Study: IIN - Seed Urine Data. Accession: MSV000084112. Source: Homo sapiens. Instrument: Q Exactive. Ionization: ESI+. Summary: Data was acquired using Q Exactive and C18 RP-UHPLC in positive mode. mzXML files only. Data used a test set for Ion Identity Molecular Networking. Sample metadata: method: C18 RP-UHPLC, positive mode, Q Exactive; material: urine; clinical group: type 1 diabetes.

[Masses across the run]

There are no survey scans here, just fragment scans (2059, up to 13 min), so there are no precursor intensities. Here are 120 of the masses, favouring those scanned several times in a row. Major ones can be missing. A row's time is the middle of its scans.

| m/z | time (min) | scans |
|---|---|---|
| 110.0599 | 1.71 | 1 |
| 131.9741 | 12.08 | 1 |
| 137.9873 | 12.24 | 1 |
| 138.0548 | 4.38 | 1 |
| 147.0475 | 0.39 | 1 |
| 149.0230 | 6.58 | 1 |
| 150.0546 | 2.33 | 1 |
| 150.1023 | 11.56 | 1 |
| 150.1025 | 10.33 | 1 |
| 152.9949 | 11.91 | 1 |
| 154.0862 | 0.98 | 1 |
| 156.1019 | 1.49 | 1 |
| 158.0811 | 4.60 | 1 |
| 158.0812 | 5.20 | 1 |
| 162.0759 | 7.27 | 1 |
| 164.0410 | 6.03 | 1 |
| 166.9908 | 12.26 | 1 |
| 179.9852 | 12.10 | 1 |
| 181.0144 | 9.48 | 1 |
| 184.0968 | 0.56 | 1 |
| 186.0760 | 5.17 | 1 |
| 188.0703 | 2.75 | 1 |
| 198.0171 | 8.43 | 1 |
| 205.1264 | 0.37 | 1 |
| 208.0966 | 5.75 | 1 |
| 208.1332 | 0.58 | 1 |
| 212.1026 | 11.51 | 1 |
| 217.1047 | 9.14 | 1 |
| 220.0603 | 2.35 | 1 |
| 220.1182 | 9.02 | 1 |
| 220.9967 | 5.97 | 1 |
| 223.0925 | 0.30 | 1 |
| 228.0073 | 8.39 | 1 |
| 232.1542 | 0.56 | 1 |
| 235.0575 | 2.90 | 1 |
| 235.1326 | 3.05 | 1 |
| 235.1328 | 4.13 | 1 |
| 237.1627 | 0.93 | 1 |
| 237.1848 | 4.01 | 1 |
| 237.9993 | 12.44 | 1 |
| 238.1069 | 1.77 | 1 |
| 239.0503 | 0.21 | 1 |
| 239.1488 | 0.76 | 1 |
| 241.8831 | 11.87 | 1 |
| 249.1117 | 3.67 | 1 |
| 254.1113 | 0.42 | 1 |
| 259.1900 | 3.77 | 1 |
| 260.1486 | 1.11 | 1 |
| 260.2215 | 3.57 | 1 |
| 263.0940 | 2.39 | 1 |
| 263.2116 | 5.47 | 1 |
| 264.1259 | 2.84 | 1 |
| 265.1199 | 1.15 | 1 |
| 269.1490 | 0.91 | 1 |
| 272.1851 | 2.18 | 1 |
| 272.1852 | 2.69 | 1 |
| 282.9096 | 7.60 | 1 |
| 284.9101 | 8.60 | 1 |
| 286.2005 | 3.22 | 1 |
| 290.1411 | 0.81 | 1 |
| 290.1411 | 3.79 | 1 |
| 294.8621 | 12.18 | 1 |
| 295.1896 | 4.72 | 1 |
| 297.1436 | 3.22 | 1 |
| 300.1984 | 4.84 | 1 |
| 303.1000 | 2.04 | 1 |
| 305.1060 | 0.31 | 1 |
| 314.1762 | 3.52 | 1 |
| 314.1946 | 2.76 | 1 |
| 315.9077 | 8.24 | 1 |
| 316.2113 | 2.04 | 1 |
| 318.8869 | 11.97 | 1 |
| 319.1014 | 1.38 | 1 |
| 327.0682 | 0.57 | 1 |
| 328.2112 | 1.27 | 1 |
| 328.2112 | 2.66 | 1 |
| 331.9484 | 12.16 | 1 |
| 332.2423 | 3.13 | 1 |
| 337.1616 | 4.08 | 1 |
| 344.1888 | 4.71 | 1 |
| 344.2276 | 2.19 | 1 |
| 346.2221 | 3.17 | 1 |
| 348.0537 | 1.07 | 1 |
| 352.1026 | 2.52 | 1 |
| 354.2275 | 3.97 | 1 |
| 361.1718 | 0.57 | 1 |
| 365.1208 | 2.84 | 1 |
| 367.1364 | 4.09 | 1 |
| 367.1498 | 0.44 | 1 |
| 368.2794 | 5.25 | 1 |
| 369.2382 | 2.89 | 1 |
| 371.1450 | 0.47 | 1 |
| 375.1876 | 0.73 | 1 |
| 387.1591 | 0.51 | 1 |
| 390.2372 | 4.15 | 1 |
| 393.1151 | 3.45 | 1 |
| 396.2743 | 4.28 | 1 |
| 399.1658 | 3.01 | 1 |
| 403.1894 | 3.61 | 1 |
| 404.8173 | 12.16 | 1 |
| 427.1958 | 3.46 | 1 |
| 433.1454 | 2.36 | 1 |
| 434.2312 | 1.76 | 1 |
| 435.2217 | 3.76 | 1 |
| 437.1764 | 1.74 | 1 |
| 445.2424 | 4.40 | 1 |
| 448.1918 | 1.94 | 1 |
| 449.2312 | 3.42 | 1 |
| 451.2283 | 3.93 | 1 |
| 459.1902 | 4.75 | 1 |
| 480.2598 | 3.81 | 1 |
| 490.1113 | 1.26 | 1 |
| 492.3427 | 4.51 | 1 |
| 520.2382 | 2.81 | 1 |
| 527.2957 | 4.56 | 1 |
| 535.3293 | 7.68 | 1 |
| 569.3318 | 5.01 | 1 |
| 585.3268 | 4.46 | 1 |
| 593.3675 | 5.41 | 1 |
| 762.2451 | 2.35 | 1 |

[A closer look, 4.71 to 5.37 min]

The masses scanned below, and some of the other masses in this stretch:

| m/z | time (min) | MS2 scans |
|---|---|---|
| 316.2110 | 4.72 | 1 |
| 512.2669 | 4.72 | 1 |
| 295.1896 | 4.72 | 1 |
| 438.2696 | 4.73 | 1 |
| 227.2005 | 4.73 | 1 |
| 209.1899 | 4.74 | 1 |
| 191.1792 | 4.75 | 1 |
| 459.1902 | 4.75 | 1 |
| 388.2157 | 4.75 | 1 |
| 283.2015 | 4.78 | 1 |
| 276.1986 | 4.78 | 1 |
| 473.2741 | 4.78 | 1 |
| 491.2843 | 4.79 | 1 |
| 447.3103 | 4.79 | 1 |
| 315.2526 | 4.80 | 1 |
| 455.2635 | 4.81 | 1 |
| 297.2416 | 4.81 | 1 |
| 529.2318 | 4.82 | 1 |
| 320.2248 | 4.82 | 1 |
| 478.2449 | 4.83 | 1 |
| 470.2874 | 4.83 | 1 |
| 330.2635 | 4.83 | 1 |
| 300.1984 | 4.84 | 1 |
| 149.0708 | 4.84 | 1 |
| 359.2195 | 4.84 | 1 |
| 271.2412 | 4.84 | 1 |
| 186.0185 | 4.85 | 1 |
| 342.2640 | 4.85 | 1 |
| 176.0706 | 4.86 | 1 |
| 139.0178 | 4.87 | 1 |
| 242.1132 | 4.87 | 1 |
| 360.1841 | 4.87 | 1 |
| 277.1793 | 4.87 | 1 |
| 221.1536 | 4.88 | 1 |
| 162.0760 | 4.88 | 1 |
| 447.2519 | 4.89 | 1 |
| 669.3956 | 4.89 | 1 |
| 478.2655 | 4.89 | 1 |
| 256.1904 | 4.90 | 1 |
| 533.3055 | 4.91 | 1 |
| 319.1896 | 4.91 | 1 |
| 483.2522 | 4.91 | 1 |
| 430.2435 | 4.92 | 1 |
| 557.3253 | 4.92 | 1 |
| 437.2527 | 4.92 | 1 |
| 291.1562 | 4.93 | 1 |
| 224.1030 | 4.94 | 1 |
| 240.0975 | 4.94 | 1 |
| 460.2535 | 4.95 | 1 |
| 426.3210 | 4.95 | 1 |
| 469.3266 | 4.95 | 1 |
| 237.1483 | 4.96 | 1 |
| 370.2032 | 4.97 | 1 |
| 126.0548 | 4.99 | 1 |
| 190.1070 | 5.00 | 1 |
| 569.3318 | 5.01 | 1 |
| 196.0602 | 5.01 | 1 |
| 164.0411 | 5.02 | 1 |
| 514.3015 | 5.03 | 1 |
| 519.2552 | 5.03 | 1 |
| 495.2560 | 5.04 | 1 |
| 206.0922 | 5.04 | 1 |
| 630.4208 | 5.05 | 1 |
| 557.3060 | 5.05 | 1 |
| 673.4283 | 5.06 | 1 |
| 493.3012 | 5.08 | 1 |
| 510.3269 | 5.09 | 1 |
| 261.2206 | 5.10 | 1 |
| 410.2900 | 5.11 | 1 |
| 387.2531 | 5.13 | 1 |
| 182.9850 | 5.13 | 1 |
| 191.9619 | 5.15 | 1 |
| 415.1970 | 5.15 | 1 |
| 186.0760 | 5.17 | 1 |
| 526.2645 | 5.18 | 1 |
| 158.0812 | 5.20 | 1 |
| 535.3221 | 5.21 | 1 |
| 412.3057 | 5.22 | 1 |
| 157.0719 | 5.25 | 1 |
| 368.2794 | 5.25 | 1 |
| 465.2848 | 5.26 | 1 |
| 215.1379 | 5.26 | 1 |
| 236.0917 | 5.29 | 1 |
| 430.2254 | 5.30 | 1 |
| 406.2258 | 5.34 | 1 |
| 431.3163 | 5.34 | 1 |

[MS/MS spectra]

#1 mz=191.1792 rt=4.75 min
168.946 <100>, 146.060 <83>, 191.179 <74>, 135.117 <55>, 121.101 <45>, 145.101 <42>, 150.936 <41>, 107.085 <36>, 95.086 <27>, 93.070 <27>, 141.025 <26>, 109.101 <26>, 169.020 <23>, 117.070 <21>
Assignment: Ion formula probably C14H23+.

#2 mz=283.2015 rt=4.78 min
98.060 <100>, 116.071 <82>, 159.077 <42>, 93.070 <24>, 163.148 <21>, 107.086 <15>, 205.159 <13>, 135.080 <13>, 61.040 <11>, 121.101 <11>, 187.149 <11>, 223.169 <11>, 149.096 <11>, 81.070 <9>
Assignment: Ion formula probably C15H27N2O3+. This spectrum alone may not be enough to confirm it.
Assigned peaks: 81.070: C6H9+; 93.070: C7H9+ (loss of C8H18N2O3); 98.060: C5H8NO+ (loss of C10H19NO2); 107.086: C8H11+ (loss of C7H16N2O3); 116.071: C5H10NO2+ (loss of C10H17NO); 121.101: C9H13+ (loss of C6H14N2O3); 135.080: C9H11O+ (loss of C6H16N2O2); 149.096: C10H13O+ (loss of C5H14N2O2); 159.077: C6H11N2O3+ (loss of C9H16); 163.148: C12H19+ (loss of C3H8N2O3); 187.149: C14H19+; 205.159: C14H21O+ (loss of CH6N2O2); 223.169: C14H23O2+ (loss of CH4N2O)

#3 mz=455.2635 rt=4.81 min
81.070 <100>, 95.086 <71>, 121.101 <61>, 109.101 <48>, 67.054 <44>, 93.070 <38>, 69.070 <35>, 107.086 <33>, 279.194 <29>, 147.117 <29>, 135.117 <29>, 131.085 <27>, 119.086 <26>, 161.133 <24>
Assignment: Ion formula probably C24H39O8+.
Assigned peaks: 67.054: C5H7+; 69.070: C5H9+; 81.070: C6H9+; 93.070: C7H9+; 95.086: C7H11+; 107.086: C8H11+; 109.101: C8H13+; 119.086: C9H11+; 121.101: C9H13+; 131.085: C10H11+; 135.117: C10H15+; 147.117: C11H15+; 161.133: C12H17+

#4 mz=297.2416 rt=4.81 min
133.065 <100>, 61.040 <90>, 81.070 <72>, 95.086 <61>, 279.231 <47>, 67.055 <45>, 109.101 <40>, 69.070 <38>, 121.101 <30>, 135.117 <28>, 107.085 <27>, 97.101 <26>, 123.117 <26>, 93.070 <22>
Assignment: Ion formula probably C18H33O3+.
Assigned peaks: 67.055: C5H7+; 69.070: C5H9+; 81.070: C6H9+; 93.070: C7H9+; 95.086: C7H11+; 97.101: C7H13+; 107.085: C8H11+ (loss of C10H22O3); 109.101: C8H13+ (loss of C10H20O3); 121.101: C9H13+ (loss of C9H20O3); 123.117: C9H15+ (loss of C9H18O3); 133.065: C9H9O+; 135.117: C10H15+ (loss of C8H18O3); 279.231: C18H31O2+ (loss of H2O)

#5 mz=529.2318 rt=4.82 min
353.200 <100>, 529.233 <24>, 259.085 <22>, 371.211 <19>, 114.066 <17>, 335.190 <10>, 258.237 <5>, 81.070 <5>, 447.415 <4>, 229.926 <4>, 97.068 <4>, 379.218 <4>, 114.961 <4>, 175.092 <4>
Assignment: Precursor loses C6H8O6 to 353.200. Tentative formulas, best first: C23H37N4O8S+, score 0.08.

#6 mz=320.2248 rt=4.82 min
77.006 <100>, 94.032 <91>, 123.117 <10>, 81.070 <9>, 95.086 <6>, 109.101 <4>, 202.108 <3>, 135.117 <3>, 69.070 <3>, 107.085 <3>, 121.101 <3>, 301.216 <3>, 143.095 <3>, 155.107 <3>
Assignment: Low-mass fragments fit 95.086 C7H11+, 81.070 C6H9+. Tentative formulas, best first: C16H34NO3S+, score 0.49.

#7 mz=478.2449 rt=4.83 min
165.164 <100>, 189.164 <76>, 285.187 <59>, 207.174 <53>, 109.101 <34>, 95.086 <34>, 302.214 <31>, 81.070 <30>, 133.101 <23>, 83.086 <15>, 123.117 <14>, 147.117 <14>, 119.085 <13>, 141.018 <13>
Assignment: Precursor loses C6H8O6 to 302.214. Low-mass fragments fit 165.164 C12H21+, 147.117 C11H15+, 141.018 C6H5O4+, 133.101 C10H13+, 123.117 C9H15+, 119.085 C9H11+, 109.101 C8H13+, 95.086 C7H11+, 83.086 C6H11+, 81.070 C6H9+.

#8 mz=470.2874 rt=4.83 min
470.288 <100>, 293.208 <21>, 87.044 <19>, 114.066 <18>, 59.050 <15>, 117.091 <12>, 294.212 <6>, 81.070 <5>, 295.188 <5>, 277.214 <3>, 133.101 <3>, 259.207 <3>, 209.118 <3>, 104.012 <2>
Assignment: Ion C26H41NNaO5+, likely [M+Na]+ of C26H41NO5; structure open. Likely class: Steroids and steroid derivatives. This ion alone may not settle the call.
Assigned peaks: 59.050: C3H7O+; 81.070: C6H9+; 87.044: C4H7O2+; 117.091: C6H13O2+; 133.101: C10H13+; 209.118: C12H17O3+; 277.214: C16H30NaO2+ (loss of C10H11NO3); 293.208: C16H30NaO3+ (loss of C10H11NO2); 295.188: C15H28NaO4+ (loss of C11H13NO); 470.288: C26H41NNaO5+ (precursor)

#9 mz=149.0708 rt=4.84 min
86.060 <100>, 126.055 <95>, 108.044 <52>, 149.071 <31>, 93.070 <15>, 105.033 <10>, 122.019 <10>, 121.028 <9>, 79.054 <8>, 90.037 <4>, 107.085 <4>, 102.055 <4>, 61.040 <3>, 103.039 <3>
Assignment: Ion formula probably C8H9N2O+.

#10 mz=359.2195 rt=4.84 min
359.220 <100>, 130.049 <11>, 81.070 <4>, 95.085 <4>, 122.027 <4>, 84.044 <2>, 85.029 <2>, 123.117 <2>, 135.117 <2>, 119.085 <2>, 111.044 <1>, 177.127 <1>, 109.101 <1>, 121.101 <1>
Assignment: Ion formula probably C20H32NaO4+. This ion alone may not settle the call.
Assigned peaks: 81.070: C6H9+; 85.029: C4H5O2+; 95.085: C7H11+; 109.101: C8H13+; 111.044: C6H7O2+; 119.085: C9H11+; 121.101: C9H13+; 123.117: C9H15+; 135.117: C10H15+; 177.127: C12H17O+ (loss of C8H15NaO3); 359.220: C20H32NaO4+ (precursor)

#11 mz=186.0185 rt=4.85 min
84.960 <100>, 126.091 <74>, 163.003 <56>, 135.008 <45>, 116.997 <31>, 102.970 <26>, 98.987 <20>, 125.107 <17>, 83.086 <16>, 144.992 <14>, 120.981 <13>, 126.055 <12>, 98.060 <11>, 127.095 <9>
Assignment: Unassigned.

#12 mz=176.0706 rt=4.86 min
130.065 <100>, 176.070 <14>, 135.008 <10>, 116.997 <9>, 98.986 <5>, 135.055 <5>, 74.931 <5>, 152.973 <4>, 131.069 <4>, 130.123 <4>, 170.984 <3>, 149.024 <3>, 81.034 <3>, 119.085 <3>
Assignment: Tentatively Indole-3-acetic acid, O=C(O)Cc1c[nH]c2ccccc12 (C10H9NO2, [M+H]+).
Assigned peaks: 130.065: C9H8N+ (loss of CH2O2); 176.070: C10H10NO2+ (precursor)
Candidates for C10H9NO2 [M+H]+, with the chance of each: Indole-3-acetic acid, O=C(O)Cc1c[nH]c2ccccc12 0.56; not listed 0.44

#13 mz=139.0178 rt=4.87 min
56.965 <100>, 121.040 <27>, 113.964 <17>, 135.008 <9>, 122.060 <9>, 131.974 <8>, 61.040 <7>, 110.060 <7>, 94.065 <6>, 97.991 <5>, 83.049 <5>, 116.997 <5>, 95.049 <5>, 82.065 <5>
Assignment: Likely calcium adduct ion: CaC4H7N2O+.

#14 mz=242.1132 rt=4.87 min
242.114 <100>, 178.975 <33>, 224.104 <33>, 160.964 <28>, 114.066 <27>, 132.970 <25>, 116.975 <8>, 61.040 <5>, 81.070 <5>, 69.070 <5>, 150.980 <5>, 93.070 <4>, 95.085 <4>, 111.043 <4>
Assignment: Low-mass fragments fit 95.085 C7H11+, 93.070 C7H9+, 81.070 C6H9+, 69.070 C5H9+.

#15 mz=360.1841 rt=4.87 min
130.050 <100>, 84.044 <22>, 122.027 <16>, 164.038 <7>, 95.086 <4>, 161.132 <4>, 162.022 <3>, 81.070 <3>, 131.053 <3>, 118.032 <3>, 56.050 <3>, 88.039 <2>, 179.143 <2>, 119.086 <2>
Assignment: Ion C17H30NO5S+, likely [M+H]+ of C17H29NO5S; structure open.
Assigned peaks: 84.044: C4H6NO+; 122.027: C3H8NO2S+; 130.050: C5H8NO3+; 164.038: C5H10NO3S+ (loss of C12H20O2)
Candidates for C17H29NO5S [M+H]+, with the chance of each: CCCCCCCC=CC(CC(=O)O)SCC(NC(C)=O)C(=O)O (in silico) 0.10; CCCCCCCCC1OC(=O)CC1SCC(NC(C)=O)C(=O)O (in silico) 0.03; not listed 0.87

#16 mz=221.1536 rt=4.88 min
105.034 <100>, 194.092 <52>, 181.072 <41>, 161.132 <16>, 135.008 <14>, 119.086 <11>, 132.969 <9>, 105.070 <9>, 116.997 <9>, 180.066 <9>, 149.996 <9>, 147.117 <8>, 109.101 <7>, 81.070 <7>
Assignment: Ion formula probably C14H21O2+.
Assigned peaks: 81.070: C6H9+ (loss of C8H12O2); 105.034: C7H5O+ (loss of C7H16O); 105.070: C8H9+ (loss of C6H12O2); 109.101: C8H13+ (loss of C6H8O2); 119.086: C9H11+ (loss of C5H10O2); 147.117: C11H15+ (loss of C3H6O2); 161.132: C12H17+ (loss of C2H4O2)

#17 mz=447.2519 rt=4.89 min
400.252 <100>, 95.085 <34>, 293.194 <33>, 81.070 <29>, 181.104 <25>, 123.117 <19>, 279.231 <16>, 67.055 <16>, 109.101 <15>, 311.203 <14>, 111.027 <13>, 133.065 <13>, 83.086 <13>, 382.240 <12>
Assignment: Ion C21H39N2O6S+, likely [M+H]+ of C21H38N2O6S; structure open.
Assigned peaks: 67.055: C5H7+; 81.070: C6H9+; 83.086: C6H11+; 95.085: C7H11+; 109.101: C8H13+; 111.027: C6H7S+; 123.117: C9H15+; 133.065: C9H9O+; 181.104: C11H17S+; 279.231: C18H31O2+ (loss of C3H8N2O4S); 293.194: C18H29OS+ (loss of C3H10N2O5); 311.203: C18H31O2S+ (loss of C3H8N2O4)
Candidates for C21H38N2O6S [M+H]+, with the chance of each: 10-cys-9-nitro-octadecenoic acid, CCCCCCC=CC(SCC(N)C(=O)O)C(CCCCCCCC(=O)O)[N+](=O)[O-] 0.15; 12-cys-9-nitro-octadecenoic acid, CCCCCCC(CC=C(CCCCCCCC(=O)O)[N+](=O)[O-])SCC(N)C(=O)O 0.09; 9-Cys-12-nitro-octadecenoic acid, CCCCCCC(=CCC(CCCCCCCC(=O)O)SCC(N)C(=O)O)[N+](=O)[O-] 0.07; 11-cys-12-nitro-octadecenoic acid, CCCCCCC(C(C=CCCCCCCCC(=O)O)SCC(N)C(=O)O)[N+](=O)[O-] 0.05; not listed 0.64

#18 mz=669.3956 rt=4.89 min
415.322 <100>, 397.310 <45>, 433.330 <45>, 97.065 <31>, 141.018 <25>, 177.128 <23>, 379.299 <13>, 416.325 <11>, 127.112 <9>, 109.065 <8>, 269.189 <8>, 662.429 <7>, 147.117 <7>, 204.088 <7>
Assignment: Low-mass fragments fit 147.117 C11H15+, 127.112 C8H15O+, 109.065 C7H9O+, 97.065 C6H9O+.

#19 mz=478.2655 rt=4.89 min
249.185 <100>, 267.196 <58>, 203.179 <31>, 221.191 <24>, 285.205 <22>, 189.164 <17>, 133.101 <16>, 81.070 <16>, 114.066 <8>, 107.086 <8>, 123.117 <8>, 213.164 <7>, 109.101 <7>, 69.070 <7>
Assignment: Ion C22H40NO10+, likely [M+NH4]+ of C22H36O10; structure open.
Assigned peaks: 69.070: C5H9+; 81.070: C6H9+; 107.086: C8H11+; 109.101: C8H13+; 123.117: C9H15+; 133.101: C10H13+; 189.164: C14H21+; 203.179: C15H23+; 213.164: C16H21+; 221.191: C15H25O+; 249.185: C16H25O2+; 267.196: C16H27O3+; 285.205: C16H29O4+ (loss of C6H11NO6)

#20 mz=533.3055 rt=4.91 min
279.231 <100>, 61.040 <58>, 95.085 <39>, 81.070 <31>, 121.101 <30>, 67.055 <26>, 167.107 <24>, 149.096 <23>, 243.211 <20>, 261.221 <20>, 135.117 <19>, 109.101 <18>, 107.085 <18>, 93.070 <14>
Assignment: Low-mass fragments fit 149.096 C10H13O+, 135.117 C10H15+, 121.101 C9H13+, 109.101 C8H13+, 107.085 C8H11+, 95.085 C7H11+, 93.070 C7H9+, 81.070 C6H9+, 67.055 C5H7+. Tentative formulas, best first: C25H45N2O10+, score 0.29.

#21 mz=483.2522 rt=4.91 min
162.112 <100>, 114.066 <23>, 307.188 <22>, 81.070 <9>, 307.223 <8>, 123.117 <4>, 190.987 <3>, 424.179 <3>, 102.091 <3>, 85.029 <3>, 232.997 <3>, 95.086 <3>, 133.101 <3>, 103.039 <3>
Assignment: Low-mass fragments fit 162.112 C7H16NO3+, 114.066 C4H8N3O+, 81.070 C6H9+.

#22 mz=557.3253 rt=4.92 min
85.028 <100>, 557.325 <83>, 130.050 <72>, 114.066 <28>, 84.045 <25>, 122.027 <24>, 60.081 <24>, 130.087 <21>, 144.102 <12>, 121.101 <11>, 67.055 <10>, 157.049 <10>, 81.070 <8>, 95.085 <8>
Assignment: Low-mass fragments fit 130.087 C6H12NO2+, 130.050 C5H8NO3+, 121.101 C9H13+, 114.066 C4H8N3O+, 95.085 C7H11+, 85.028 C4H5O2+, 84.045 C4H6NO+, 81.070 C6H9+, 67.055 C5H7+, 60.081 C3H10N+. Possible markers: 85.028 (the acylcarnitine marker), 84.045 (glutamate or glutamine fragment).

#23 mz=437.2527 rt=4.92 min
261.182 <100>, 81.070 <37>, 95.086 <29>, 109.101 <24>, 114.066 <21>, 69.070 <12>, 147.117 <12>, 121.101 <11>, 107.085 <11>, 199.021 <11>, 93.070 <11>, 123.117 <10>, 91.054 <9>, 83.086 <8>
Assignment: Ion formula probably C24H37O7+. This ion alone may not settle the call.
Assigned peaks: 69.070: C5H9+; 81.070: C6H9+; 83.086: C6H11+; 91.054: C7H7+; 93.070: C7H9+; 95.086: C7H11+; 107.085: C8H11+; 109.101: C8H13+; 121.101: C9H13+; 123.117: C9H15+; 147.117: C11H15+

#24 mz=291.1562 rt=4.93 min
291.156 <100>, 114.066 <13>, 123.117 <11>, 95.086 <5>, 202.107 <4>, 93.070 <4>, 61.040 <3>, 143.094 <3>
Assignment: Ion formula probably C15H24NaO4+. This scan alone may not settle the call.

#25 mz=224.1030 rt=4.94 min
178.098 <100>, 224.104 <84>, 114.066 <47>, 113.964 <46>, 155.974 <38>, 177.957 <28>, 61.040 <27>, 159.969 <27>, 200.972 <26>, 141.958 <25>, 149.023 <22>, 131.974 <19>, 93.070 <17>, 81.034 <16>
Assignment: Precursor loses CH2O2 to 178.098. Low-mass fragments fit 114.066 C4H8N3O+, 93.070 C7H9+, 81.034 C5H5O+.

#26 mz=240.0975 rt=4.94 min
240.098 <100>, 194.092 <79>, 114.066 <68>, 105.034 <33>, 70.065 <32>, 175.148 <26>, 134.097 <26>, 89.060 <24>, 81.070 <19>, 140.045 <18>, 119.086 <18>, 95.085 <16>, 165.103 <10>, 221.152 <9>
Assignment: Ion formula probably C10H14N3O4+. This spectrum alone may not be enough to confirm it.
Assigned peaks: 70.065: C4H8N+ (loss of C6H6N2O4); 81.070: C6H9+ (loss of C4H5N3O4); 89.060: C4H9O2+ (loss of C6H5N3O2); 95.085: C7H11+ (loss of C3H3N3O4); 105.034: C7H5O+ (loss of C3H9N3O3); 114.066: C4H8N3O+ (loss of C6H6O3); 119.086: C9H11+ (loss of CH3N3O4); 134.097: C9H12N+ (loss of CH2N2O4); 140.045: C5H6N3O2+ (loss of C5H8O2); 165.103: C9H13N2O+ (loss of CHNO3); 194.092: C9H12N3O2+ (loss of CH2O2); 240.098: C10H14N3O4+ (precursor)

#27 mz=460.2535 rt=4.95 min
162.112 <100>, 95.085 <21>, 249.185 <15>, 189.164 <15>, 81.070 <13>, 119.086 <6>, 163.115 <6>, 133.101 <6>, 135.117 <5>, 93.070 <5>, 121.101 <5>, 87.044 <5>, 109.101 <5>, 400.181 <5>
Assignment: The ion is C22H38NO9+. This scan alone may not settle the call.
Assigned peaks: 81.070: C6H9+; 87.044: C4H7O2+; 93.070: C7H9+; 95.085: C7H11+; 109.101: C8H13+; 119.086: C9H11+; 121.101: C9H13+; 133.101: C10H13+; 135.117: C10H15+; 162.112: C7H16NO3+; 189.164: C14H21+; 249.185: C16H25O2+

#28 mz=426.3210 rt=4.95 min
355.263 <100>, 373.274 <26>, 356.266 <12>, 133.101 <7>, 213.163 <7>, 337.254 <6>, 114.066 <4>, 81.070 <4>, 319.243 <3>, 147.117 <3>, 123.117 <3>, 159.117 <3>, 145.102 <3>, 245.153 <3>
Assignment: [M+NH4]+ of C24H40O5. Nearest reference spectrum cholic acid, CC(CCC(=O)O)C1CCC2C3C(O)CC4CC(O)CCC4(C)C3CC(O)C12C; the fit is partial, so an isomer is as likely.
Assigned peaks: 81.070: C6H9+; 133.101: C10H13+; 147.117: C11H15+; 159.117: C12H15+; 213.163: C16H21+; 337.254: C24H33O+; 355.263: C24H35O2+; 373.274: C24H37O3+ (loss of 2 H2O + NH3)

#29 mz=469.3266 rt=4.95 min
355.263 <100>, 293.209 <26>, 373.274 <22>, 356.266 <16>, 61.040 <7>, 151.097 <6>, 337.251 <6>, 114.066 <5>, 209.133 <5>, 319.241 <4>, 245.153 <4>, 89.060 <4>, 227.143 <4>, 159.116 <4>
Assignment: Ion C25H45N2O6+, likely [M+NH4]+ of C25H41NO6; structure open.
Assigned peaks: 151.097: C6H15O4+; 209.133: C16H17+; 245.153: C16H21O2+; 319.241: C24H31+; 337.251: C24H33O+; 355.263: C24H35O2+; 373.274: C24H37O3+
Candidates for C25H41NO6 [M+NH4]+, with the chance of each: CC(CCC(=O)O)C1CCC2C3C(O)CC4CC(OC(N)=O)CCC4(C)C3CC(O)C12C (in silico) 0.22; not listed 0.78

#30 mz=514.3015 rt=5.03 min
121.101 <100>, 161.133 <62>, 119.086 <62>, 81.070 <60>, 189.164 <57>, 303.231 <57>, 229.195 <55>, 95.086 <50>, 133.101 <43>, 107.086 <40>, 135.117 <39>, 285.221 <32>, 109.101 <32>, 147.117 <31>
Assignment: Ion C26H44NO9+, likely [M+NH4]+ of C26H40O9; structure open. This ion alone may not settle the call.
Assigned peaks: 81.070: C6H9+; 95.086: C7H11+; 107.086: C8H11+; 109.101: C8H13+; 119.086: C9H11+; 121.101: C9H13+; 133.101: C10H13+; 135.117: C10H15+; 147.117: C11H15+; 161.133: C12H17+; 189.164: C14H21+; 229.195: C17H25+; 285.221: C20H29O+; 303.231: C20H31O2+

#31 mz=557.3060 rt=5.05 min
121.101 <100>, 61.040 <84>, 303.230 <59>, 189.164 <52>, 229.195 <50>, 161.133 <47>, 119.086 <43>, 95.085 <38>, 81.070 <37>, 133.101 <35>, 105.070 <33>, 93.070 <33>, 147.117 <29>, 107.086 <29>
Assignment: Low-mass fragments fit 161.133 C12H17+, 147.117 C11H15+, 133.101 C10H13+, 121.101 C9H13+, 119.086 C9H11+, 107.086 C8H11+, 105.070 C8H9+, 95.085 C7H11+, 93.070 C7H9+, 81.070 C6H9+. Tentative formulas, best first: C27H45N2O10+, score 0.39.

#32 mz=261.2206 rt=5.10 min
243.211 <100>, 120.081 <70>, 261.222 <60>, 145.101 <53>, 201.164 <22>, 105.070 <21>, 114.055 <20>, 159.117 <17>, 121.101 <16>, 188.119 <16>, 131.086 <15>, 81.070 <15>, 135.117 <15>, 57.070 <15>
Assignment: Precursor loses H2O to 243.211. Low-mass fragments fit 159.117 C12H15+, 145.101 C11H13+, 135.117 C10H15+, 131.086 C10H11+, 121.101 C9H13+, 105.070 C8H9+, 81.070 C6H9+, 57.070 C4H9+.

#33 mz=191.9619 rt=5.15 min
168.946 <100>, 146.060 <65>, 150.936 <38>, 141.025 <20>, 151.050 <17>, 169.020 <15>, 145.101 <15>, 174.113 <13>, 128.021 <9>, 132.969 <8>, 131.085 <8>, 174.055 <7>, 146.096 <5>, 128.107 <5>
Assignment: Likely iron adduct ion: FeC3H7N3OCl+.

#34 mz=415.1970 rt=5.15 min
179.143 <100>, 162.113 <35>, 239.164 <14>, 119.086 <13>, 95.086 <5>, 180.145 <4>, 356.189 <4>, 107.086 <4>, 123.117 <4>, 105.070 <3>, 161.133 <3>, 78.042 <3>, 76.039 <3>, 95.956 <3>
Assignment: Ion formula probably C20H31O9+.
Assigned peaks: 95.086: C7H11+; 107.086: C8H11+; 119.086: C9H11+; 179.143: C12H19O+; 239.164: C14H23O3+ (loss of C6H8O6)

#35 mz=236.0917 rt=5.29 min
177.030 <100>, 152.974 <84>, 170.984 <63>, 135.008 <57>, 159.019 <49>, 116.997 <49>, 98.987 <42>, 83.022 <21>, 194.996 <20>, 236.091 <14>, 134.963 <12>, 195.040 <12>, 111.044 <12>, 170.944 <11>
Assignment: Likely calcium adduct ion: CaC6H18N3O4+.

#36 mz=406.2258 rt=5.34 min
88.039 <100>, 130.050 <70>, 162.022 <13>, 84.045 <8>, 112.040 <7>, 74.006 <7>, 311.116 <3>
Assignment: Low-mass fragments fit 130.050 C5H8NO3+, 112.040 C5H6NO2+, 88.039 C3H6NO2+, 84.045 C4H6NO+. Tentative formulas, best first: C19H36NO6S+, score 0.35.

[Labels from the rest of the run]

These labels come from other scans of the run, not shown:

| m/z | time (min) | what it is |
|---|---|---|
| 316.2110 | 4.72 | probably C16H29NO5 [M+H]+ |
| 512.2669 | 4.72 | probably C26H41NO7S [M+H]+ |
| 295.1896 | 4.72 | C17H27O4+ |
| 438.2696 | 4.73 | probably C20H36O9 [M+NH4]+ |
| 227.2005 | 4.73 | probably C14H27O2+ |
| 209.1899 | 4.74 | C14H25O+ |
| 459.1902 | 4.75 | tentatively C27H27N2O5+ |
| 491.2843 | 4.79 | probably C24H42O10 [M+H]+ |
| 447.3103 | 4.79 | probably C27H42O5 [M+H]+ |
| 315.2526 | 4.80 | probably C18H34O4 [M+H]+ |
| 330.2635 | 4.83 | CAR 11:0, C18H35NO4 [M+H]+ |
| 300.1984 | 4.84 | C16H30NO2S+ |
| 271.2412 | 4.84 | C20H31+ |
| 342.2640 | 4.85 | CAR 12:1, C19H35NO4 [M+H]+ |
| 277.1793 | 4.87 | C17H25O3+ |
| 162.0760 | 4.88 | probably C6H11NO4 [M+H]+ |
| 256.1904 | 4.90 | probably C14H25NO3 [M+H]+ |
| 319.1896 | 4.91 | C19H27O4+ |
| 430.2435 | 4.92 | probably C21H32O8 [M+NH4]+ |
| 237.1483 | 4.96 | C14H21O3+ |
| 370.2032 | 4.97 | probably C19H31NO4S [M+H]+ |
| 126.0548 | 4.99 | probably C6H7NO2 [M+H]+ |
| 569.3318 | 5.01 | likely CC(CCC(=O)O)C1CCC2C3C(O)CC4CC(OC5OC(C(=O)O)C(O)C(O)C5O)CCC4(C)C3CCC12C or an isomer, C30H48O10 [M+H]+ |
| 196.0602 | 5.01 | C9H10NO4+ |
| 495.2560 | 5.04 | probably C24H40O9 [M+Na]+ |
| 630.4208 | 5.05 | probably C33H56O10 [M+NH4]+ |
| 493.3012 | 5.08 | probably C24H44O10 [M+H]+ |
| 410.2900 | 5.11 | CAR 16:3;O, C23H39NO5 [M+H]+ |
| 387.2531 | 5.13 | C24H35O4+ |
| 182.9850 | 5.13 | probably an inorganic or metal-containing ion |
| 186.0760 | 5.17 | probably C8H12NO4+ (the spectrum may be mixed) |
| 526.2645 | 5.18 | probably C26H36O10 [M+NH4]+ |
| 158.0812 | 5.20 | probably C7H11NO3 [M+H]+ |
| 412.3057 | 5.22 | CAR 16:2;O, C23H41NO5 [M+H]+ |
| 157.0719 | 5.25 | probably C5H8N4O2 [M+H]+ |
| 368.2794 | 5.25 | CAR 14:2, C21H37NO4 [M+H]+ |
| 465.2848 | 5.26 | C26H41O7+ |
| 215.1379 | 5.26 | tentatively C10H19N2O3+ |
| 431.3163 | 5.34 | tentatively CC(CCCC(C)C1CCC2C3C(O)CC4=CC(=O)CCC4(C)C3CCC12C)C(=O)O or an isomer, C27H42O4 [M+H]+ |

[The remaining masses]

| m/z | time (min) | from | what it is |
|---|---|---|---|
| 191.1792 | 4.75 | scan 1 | tentatively C14H23+ |
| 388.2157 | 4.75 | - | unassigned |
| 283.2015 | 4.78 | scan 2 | tentatively C15H27N2O3+ |
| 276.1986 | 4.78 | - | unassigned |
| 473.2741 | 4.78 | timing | probably [M+H-H2O]+ of the molecule that gives 491.2843 (C24H42O10) |
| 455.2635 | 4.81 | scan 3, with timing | probably [M+H-2H2O]+ of the molecule that gives 491.2843 (C24H42O10) |
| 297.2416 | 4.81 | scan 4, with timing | probably [M+H-H2O]+ of the molecule that gives 315.2526 (C18H34O4) |
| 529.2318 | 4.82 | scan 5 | unassigned |
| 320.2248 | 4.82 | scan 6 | unassigned |
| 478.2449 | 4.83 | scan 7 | unassigned |
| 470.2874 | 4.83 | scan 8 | probably C26H41NO5 [M+Na]+ |
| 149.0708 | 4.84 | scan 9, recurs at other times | tentatively C8H9N2O+ (perhaps background, or a peak's tail) |
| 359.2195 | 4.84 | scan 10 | tentatively C20H32NaO4+ |
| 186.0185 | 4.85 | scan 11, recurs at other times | unassigned (perhaps background, or a peak's tail) |
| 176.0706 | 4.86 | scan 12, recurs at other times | tentatively Indole-3-acetic acid, C10H9NO2 [M+H]+ (perhaps background, or a peak's tail) |
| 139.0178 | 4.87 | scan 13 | probably a calcium adduct ion |
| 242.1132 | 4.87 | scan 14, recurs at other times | unassigned (perhaps background, or a peak's tail) |
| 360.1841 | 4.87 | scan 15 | probably C17H29NO5S [M+H]+ |
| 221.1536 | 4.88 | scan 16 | tentatively C14H21O2+ |
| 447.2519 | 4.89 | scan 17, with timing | probably C21H38N2O6S [M+H]+, though it may just be [M+K]+ of the molecule that gives 426.3210 (tentatively cholic acid or an isomer) |
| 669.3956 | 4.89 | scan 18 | unassigned |
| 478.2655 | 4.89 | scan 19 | probably C22H36O10 [M+NH4]+ |
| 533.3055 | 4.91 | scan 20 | unassigned |
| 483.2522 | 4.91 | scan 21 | unassigned |
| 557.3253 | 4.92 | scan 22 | unassigned |
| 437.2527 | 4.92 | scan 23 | tentatively C24H37O7+ |
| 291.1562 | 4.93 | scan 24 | tentatively C15H24NaO4+ |
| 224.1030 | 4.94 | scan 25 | unassigned |
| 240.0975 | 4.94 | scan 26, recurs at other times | tentatively C10H14N3O4+ (perhaps background, or a peak's tail) |
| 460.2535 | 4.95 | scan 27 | probably C22H38NO9+ |
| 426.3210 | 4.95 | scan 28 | tentatively cholic acid or an isomer, C24H40O5 [M+NH4]+ |
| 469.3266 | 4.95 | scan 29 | probably C25H41NO6 [M+NH4]+ |
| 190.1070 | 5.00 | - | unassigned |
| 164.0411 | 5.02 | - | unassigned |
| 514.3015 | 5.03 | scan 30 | probably C26H40O9 [M+NH4]+ |
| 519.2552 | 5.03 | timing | probably [M+Na]+ of the molecule that gives 514.3015 (C26H40O9) |
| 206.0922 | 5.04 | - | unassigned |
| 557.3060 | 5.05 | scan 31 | unassigned |
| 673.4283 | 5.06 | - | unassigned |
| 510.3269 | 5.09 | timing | probably [M+NH4]+ of the molecule that gives 493.3012 (C24H44O10) |
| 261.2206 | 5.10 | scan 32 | unassigned |
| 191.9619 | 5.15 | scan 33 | probably an iron adduct ion |
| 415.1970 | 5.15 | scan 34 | tentatively C20H31O9+ |
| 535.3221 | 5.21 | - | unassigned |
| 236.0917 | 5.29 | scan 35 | probably a calcium adduct ion |
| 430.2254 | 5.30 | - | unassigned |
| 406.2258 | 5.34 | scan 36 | unassigned |

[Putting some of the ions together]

- At 4.79 min, 3 masses probably come from one molecule, C24H42O10: 491.2843 [M+H]+, 473.2741 [M+H-H2O]+ and 455.2635 [M+H-2H2O]+.
- At 4.80 min, 2 masses probably come from one molecule, C18H34O4: 315.2526 [M+H]+ and 297.2416 [M+H-H2O]+.
- At 5.03 min, 2 masses probably come from one molecule, C26H40O9: 514.3015 [M+NH4]+ and 519.2552 [M+Na]+.
- At 5.08 min, 2 masses probably come from one molecule, C24H44O10: 493.3012 [M+H]+ and 510.3269 [M+NH4]+.